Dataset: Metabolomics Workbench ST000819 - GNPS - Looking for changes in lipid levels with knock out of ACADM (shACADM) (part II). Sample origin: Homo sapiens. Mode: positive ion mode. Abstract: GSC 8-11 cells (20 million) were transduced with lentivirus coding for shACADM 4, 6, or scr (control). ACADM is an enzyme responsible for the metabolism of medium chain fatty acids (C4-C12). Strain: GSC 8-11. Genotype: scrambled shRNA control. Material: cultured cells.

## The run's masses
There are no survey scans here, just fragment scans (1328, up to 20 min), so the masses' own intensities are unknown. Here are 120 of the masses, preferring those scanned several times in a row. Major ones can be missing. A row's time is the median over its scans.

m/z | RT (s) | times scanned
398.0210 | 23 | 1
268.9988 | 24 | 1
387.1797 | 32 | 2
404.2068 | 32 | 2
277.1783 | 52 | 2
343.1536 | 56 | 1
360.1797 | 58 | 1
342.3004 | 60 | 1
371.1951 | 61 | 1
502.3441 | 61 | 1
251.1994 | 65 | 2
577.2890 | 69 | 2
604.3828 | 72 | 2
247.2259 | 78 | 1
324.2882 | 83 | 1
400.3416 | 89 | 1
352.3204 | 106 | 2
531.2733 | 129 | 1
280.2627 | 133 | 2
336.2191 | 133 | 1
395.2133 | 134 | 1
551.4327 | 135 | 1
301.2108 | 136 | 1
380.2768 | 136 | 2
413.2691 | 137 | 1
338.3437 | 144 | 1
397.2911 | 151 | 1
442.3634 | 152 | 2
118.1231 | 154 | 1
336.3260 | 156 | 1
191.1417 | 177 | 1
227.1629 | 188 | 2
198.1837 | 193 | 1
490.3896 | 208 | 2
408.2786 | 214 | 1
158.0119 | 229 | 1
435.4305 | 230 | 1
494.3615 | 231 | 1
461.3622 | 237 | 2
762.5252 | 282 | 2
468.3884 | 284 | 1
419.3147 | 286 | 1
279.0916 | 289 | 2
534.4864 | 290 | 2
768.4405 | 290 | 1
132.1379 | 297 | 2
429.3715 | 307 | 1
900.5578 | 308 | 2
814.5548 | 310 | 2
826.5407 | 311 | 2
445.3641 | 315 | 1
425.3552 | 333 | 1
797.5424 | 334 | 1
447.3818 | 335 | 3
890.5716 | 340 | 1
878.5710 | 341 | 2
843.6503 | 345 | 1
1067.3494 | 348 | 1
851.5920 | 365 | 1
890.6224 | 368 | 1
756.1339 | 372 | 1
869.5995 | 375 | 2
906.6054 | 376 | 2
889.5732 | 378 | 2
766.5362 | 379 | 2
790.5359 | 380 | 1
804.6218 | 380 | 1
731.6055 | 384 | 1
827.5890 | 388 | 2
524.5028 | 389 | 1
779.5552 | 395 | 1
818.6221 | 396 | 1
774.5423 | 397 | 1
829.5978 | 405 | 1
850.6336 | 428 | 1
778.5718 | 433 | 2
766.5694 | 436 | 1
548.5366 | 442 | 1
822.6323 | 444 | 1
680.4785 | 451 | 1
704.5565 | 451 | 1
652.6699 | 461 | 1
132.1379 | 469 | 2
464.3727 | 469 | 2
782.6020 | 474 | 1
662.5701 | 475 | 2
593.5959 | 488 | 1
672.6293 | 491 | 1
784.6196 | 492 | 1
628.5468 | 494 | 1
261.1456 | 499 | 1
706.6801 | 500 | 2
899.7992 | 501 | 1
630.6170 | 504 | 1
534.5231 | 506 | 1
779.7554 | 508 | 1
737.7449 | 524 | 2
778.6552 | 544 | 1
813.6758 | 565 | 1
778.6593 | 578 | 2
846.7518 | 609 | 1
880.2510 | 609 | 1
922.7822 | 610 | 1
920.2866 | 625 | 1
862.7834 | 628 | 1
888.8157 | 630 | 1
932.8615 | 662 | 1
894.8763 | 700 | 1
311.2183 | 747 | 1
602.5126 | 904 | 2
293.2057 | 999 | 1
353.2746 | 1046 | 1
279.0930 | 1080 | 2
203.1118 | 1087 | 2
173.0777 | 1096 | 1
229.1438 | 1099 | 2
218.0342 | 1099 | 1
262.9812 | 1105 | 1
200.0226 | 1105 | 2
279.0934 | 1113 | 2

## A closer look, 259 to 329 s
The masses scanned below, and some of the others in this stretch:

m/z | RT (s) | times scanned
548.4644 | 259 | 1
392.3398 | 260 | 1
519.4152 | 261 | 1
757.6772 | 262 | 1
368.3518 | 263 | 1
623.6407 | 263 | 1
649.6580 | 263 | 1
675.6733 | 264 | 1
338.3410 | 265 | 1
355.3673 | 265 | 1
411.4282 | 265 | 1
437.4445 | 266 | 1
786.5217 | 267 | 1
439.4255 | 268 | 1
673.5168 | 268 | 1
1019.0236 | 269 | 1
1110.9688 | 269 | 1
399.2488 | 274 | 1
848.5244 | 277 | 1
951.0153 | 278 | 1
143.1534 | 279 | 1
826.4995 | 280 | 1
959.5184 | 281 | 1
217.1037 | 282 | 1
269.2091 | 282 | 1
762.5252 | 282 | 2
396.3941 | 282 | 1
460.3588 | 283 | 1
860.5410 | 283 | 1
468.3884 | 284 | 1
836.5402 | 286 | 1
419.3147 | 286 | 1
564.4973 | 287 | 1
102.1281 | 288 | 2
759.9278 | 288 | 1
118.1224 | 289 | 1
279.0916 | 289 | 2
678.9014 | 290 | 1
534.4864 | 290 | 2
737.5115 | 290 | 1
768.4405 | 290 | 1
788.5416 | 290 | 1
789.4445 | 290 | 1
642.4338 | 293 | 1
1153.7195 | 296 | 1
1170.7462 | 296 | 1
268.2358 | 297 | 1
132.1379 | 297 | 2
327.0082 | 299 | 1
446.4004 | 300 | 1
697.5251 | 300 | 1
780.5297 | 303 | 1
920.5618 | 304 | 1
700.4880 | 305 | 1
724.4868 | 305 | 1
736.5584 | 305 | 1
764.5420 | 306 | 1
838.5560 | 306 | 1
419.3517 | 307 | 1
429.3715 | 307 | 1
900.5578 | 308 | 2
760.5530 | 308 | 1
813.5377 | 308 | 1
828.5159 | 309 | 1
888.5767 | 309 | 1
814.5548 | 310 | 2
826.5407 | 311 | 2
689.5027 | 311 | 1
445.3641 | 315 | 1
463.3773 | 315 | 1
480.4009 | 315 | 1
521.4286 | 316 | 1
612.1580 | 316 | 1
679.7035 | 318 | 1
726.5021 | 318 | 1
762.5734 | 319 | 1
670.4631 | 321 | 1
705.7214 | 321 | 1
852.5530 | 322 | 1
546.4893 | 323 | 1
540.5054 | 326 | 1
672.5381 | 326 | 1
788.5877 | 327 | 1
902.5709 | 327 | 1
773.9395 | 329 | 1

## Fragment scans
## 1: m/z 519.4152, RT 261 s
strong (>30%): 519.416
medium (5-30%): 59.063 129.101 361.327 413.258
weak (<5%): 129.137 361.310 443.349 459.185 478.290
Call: Ion formula probably C31H55N2O4+. Another ion of the same compound would help confirm this.

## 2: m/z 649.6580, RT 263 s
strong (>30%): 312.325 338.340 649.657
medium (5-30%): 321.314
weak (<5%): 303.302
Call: Ion formula probably C42H85N2O2+.
Fragment ions:
  649.657: C42H85N2O2+ (precursor)
  338.340: C22H44NO+
  321.314: C22H41O+
  312.325: C20H42NO+

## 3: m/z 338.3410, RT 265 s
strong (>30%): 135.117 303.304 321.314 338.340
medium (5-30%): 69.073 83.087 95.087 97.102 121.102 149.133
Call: A weak lead: FA 22:1 amide, C22H43NO, [M+H]+.
Fragment ions:
  338.340: C22H44NO+ (precursor)
  321.314: C22H41O+
  303.304: C22H39+
  149.133: C11H17+
  135.117: C10H15+
  121.102: C9H13+
  97.102: C7H13+

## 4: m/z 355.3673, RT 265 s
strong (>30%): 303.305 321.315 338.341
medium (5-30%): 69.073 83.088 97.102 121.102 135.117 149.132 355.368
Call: Appears at about the same time as scan 3, and together they fit one molecule, C22H43NO, as [M+H]+ there and [M+NH4]+ here. The ion is then C22H47N2O+.
Fragment ions:
  355.368: C22H47N2O+ (precursor)
  338.341: C22H44NO+
  149.132: C11H17+
  135.117: C10H15+
  121.102: C9H13+
  97.102: C7H13+

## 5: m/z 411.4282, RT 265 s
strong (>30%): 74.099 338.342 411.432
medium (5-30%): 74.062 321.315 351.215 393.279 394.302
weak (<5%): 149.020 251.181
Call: Ion formula probably C26H55N2O+.

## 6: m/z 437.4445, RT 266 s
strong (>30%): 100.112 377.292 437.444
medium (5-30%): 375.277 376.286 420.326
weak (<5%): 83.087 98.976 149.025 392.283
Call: C28H57N2O+; most likely C28H56N2O as [M+H]+. No structure assigned.

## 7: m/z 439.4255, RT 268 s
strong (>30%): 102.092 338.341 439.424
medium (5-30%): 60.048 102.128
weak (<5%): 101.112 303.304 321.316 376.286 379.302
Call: Ranked ion formulas (unconfirmed): C27H55N2O2+, score 0.54. The first would be C27H54N2O2 as [M+H]+. Assuming C27H55N2O2+: peaks explained: 338.341 C22H44NO+, 321.316 C22H41O+, 102.128 C6H16N+, 102.092 C5H12NO+.

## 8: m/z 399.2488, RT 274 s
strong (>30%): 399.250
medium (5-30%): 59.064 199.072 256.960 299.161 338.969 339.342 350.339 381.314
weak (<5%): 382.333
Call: [M+H]+ of C18H39O7P; probably Tri(butoxyethyl)phosphate, CCCCOCCOP(=O)(OCCOCCCC)OCCOCCCC or a near isomer.

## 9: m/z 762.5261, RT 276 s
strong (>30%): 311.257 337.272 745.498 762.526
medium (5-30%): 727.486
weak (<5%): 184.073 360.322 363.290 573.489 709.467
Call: Ion formula probably C40H77NO10P+.
Fragment ions:
  762.526: C40H77NO10P+ (precursor)
  745.498: C40H74O10P+
  727.486: C40H72O9P+
  573.489: C37H65O4+
  337.272: C21H37O3+
  311.257: C19H35O3+

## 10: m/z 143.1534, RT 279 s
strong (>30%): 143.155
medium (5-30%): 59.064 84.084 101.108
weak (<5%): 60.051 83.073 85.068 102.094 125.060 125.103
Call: C8H19N2+; most likely C8H18N2 as [M+H]+. No structure assigned.

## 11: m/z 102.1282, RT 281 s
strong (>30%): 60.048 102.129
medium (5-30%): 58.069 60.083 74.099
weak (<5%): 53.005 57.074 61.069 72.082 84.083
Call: Ion formula probably C6H16N+. Some main peaks are unassigned, so the spectrum may be mixed.

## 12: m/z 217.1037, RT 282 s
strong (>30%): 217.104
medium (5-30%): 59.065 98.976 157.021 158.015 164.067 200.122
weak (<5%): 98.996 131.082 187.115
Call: No confident match or formula.

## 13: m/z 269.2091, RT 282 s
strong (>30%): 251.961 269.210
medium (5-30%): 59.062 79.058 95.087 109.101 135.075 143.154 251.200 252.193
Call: Ion formula probably C16H29O3+. A better scan would help confirm this.

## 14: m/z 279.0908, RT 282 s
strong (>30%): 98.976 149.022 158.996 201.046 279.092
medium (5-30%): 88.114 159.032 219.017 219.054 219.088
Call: Ion formula C18H16OP+; adduct and structure open. Some main peaks are unassigned, so the spectrum may be mixed.

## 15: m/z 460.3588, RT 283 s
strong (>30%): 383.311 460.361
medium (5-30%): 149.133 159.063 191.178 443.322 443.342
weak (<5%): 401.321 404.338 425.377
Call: Ion formula probably C25H50NO6+. A better scan would help confirm this.

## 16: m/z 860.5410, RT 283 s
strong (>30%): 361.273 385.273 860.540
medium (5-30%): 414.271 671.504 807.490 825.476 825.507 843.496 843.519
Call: Ion formula probably C48H79NO10P+.
Fragment ions:
  860.540: C48H79NO10P+ (precursor)
  843.519: C48H76O10P+
  825.507: C48H74O9P+
  807.490: C48H72O8P+
  361.273: C23H37O3+

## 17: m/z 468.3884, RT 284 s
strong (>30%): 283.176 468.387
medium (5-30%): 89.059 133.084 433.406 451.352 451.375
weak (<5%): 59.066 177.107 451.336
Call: Ion formula probably C24H54NO7+. The call may need more than this one scan.

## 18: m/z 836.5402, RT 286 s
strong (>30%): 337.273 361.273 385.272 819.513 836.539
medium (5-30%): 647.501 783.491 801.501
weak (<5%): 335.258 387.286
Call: C46H79NO10P+; most likely C46H75O10P as [M+NH4]+. No structure assigned. Class: Glycerophospholipids.
Fragment ions:
  836.539: C46H79NO10P+ (precursor)
  819.513: C46H76O10P+
  801.501: C46H74O9P+
  783.491: C46H72O8P+
  361.273: C23H37O3+
  337.273: C21H37O3+
  335.258: C21H35O3+

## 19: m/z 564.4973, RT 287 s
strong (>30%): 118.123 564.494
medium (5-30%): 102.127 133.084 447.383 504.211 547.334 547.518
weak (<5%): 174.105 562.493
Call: Small ions: 118.123 C6H16NO+, 102.127 C6H16N+. Ranked ion formulas (unconfirmed): C35H66NO4+, score 0.41.

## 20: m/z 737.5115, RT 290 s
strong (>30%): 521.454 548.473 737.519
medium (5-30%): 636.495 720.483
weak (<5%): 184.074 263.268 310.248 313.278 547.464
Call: Neutral losses: NH3 to 720.483. Ranked ion formulas (unconfirmed): C44H69N2O7+, score 0.13.

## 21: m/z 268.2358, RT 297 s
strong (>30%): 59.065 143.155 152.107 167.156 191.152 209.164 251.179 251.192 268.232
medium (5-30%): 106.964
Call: Neutral losses: C3H9N to 209.164. Small ions: 143.155 C8H19N2+.

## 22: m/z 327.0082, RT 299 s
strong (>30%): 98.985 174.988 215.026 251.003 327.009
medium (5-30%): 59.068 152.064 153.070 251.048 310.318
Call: Ranked ion formulas (unconfirmed): C7H16KN2O6S2+, score 0.11.

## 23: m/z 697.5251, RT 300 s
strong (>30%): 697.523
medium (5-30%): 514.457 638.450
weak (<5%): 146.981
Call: [M+Na]+ of SM 32:1;O2, C37H75N2O6P.
Fragment ions:
  697.523: C37H75N2NaO6P+ (precursor)
  638.450: C34H66NNaO6P+

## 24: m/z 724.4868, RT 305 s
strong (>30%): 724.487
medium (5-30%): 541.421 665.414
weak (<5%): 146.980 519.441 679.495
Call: C38H72NNaO8P+; most likely C38H72NO8P as [M+Na]+. No structure assigned. Class: Glycerophospholipids.
Fragment ions:
  724.487: C38H72NNaO8P+ (precursor)
  665.414: C35H63NaO8P+
  146.980: C2H5NaO4P+

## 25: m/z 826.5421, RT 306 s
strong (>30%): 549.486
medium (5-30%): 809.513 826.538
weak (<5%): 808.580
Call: [M+NH4]+ of PI 32:1, C41H77O13P.
Fragment ions:
  826.538: C41H81NO13P+ (precursor)
  809.513: C41H78O13P+
  549.486: C35H65O4+

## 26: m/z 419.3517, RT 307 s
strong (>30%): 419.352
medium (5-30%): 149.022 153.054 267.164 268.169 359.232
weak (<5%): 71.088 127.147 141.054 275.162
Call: C27H47O3+; most likely C27H46O3 as [M+H]+. No structure assigned.

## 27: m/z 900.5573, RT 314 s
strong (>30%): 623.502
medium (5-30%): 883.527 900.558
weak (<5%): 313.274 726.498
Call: C47H83NO13P+; most likely C47H79O13P as [M+NH4]+. No structure assigned. Class: Glycerophospholipids.
Fragment ions:
  900.558: C47H83NO13P+ (precursor)
  883.527: C47H80O13P+

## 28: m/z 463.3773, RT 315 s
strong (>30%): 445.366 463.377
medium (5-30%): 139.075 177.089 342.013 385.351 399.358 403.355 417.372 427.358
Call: C29H51O4+; most likely C29H50O4 as [M+H]+. No structure assigned.
Chance of each structure for C29H50O4 [M+H]+:
  CC1=C(C)C(=O)C2(CCC(C)(O)CCCC(C)CCCC(C)CCCC(C)C)OC2(C)C1=O, p=0.12
  Alpha-Tocospiro A, CC(=O)C1(O)C(C)=C(C)C(=O)C12CCC(C)(CCCC(C)CCCC(C)CCCC(C)C)O2, p=0.11
  CC1=C(CCC(C)(O)CCCC(C)CCCC(C)CCCC(C)C)C(=O)C2(C)OC2(C)C1=O, p=0.11
  CC(=O)C12OC(C)(CCCC(C)CCCC(C)CCCC(C)C)CCC1(O)C(=O)C(C)=C2C, p=0.05
  CC1=C2CCC(C)(CCCC(C)CCCC(C)CCCC(C)C)OC23OC3(C)C(C)(O)C1=O, p=0.03
  something else, p=0.58
Fragment ions:
  463.377: C29H51O4+ (precursor)
  445.366: C29H49O3+
  427.358: C29H47O2+
  417.372: C28H49O2+
  403.355: C27H47O2+
  177.089: C11H13O2+
  139.075: C8H11O2+

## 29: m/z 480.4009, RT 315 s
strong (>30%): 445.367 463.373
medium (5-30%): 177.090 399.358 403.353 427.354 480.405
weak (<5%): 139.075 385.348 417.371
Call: Comes out with scan 28, and together they fit one molecule, C29H50O4, as [M+H]+ there and [M+NH4]+ here. That would make the ion C29H54NO4+.

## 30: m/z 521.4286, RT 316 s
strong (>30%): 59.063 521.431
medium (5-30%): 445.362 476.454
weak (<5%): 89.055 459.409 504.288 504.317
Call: Ion formula C31H57N2O4+; adduct and structure open. Another ion of the same compound would help confirm this.

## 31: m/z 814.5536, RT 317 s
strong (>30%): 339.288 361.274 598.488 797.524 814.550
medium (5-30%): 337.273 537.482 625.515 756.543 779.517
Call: Neutral losses: NH3 to 797.524, H2O + NH3 to 779.517. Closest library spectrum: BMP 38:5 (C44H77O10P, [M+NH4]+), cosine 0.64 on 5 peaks; too weak to name it.

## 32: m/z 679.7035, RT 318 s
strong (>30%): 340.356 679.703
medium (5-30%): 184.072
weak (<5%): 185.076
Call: Ion formula probably C44H91N2O2+.
Fragment ions:
  679.703: C44H91N2O2+ (precursor)
  340.356: C22H46NO+

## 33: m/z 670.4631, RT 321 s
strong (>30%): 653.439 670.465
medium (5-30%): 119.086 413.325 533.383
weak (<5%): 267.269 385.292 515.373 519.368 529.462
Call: C40H64NO7+; most likely C40H60O7 as [M+NH4]+. No structure assigned.
Fragment ions:
  670.465: C40H64NO7+ (precursor)
  653.439: C40H61O7+
  533.383: C32H53O6+
  519.368: C31H51O6+
  413.325: C24H45O5+
  119.086: C9H11+

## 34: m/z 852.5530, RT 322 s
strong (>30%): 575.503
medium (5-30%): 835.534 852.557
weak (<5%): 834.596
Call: C43H83NO13P+; most likely C43H79O13P as [M+NH4]+. No structure assigned. Class: Glycerophospholipids.
Fragment ions:
  852.557: C43H83NO13P+ (precursor)
  835.534: C43H80O13P+
  575.503: C37H67O4+

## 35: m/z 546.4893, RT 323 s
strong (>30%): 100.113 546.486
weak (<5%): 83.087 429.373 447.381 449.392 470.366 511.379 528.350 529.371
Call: Ion formula probably C35H64NO3+.
Fragment ions:
  546.486: C35H64NO3+ (precursor)
  447.381: C29H51O3+
  429.373: C29H49O2+
  100.113: C6H14N+

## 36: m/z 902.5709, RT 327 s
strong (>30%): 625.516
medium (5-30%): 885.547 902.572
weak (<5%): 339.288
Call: C47H85NO13P+; most likely C47H81O13P as [M+NH4]+. No structure assigned. Class: Glycerophospholipids.
Fragment ions:
  902.572: C47H85NO13P+ (precursor)
  885.547: C47H82O13P+
  339.288: C21H39O3+

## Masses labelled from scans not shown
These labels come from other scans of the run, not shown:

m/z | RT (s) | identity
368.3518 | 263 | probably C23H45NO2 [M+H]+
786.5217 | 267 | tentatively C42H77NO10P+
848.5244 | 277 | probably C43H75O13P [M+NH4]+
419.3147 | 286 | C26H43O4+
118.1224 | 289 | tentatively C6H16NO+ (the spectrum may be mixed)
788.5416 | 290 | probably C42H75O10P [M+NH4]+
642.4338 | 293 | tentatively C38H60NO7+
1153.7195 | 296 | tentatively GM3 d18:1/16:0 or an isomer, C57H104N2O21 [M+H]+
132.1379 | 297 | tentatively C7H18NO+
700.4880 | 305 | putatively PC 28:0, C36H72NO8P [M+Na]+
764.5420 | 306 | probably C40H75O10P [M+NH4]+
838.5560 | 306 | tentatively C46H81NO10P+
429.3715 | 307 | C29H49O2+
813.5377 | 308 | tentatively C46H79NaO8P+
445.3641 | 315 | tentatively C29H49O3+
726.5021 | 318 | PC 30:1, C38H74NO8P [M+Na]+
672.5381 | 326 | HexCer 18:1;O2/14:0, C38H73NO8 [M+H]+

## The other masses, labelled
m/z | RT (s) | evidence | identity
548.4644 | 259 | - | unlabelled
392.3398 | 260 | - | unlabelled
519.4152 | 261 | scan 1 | tentatively C31H55N2O4+
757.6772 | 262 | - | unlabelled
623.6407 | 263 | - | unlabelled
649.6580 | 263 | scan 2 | tentatively C42H85N2O2+
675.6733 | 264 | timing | probably [2M+H]+ of the molecule that gives 338.3410 (tentatively FA 22:1 amide), usually a lab contaminant
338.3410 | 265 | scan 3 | tentatively FA 22:1 amide, C22H43NO [M+H]+, usually a lab contaminant
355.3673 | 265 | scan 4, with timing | probably [M+NH4]+ of the molecule that gives 338.3410 (tentatively FA 22:1 amide), usually a lab contaminant
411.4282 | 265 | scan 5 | tentatively C26H55N2O+
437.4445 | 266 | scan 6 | probably C28H56N2O [M+H]+
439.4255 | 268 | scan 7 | unlabelled
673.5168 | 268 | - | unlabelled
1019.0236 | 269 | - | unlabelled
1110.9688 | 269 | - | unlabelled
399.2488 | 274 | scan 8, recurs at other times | likely Tri(butoxyethyl)phosphate or an isomer, C18H39O7P [M+H]+, usually a lab contaminant (perhaps background, or a peak's tail)
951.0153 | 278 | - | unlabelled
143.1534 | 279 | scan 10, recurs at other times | probably C8H18N2 [M+H]+ (perhaps background, or a peak's tail)
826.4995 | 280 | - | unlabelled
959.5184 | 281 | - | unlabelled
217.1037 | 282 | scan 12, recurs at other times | unlabelled (perhaps background, or a peak's tail)
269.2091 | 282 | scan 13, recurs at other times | tentatively C16H29O3+ (perhaps background, or a peak's tail)
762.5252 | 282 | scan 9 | tentatively C40H77NO10P+
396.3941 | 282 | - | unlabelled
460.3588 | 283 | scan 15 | tentatively C25H50NO6+
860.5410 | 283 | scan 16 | tentatively C48H79NO10P+
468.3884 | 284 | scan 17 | tentatively C24H54NO7+
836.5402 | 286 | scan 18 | probably C46H75O10P [M+NH4]+
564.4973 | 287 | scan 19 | unlabelled
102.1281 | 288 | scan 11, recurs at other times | tentatively C6H16N+ (the spectrum may be mixed) (perhaps background, or a peak's tail)
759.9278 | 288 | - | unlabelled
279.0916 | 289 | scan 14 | probably C18H16OP+ (the spectrum may be mixed)
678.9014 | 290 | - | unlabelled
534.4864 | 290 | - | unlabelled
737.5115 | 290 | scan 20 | unlabelled
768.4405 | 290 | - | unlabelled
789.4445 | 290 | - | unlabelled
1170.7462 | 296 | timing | probably [M+NH4]+ of the molecule that gives 1153.7195 (tentatively GM3 d18:1/16:0 or an isomer)
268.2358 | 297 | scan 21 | unlabelled
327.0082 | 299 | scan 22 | unlabelled
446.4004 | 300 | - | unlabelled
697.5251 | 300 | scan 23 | SM 32:1;O2, C37H75N2O6P [M+Na]+
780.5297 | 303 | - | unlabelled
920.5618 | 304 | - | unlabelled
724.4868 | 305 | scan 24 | probably C38H72NO8P [M+Na]+
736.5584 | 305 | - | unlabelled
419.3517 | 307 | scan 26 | probably C27H46O3 [M+H]+
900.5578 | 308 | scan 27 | probably C47H79O13P [M+NH4]+
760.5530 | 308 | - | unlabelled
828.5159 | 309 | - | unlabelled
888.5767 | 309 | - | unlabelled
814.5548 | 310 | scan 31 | unlabelled
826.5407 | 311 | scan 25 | PI 32:1, C41H77O13P [M+NH4]+
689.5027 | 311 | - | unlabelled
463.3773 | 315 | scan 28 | probably C29H50O4 [M+H]+
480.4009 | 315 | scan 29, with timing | probably [M+NH4]+ of the molecule that gives 463.3773 (C29H50O4)
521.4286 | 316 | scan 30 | probably C31H57N2O4+
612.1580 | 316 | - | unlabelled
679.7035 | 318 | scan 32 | tentatively C44H91N2O2+
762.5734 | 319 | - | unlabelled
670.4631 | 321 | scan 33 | probably C40H60O7 [M+NH4]+
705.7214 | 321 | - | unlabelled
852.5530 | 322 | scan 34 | probably C43H79O13P [M+NH4]+
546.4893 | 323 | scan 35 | tentatively C35H64NO3+
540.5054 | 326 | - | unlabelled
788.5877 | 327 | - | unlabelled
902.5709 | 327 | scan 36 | probably C47H81O13P [M+NH4]+
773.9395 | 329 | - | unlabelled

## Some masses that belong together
- At 265 s, 3 masses probably come from one molecule, tentatively FA 22:1 amide (C22H43NO), usually a lab contaminant: 338.3410 [M+H]+, 355.3673 [M+NH4]+ and 675.6733 [2M+H]+.
- At 296 s, 2 masses probably come from one molecule, tentatively GM3 d18:1/16:0 or an isomer (C57H104N2O21): 1153.7195 [M+H]+ and 1170.7462 [M+NH4]+.
- At 315 s, 2 masses probably come from one molecule, C29H50O4: 463.3773 [M+H]+ and 480.4009 [M+NH4]+.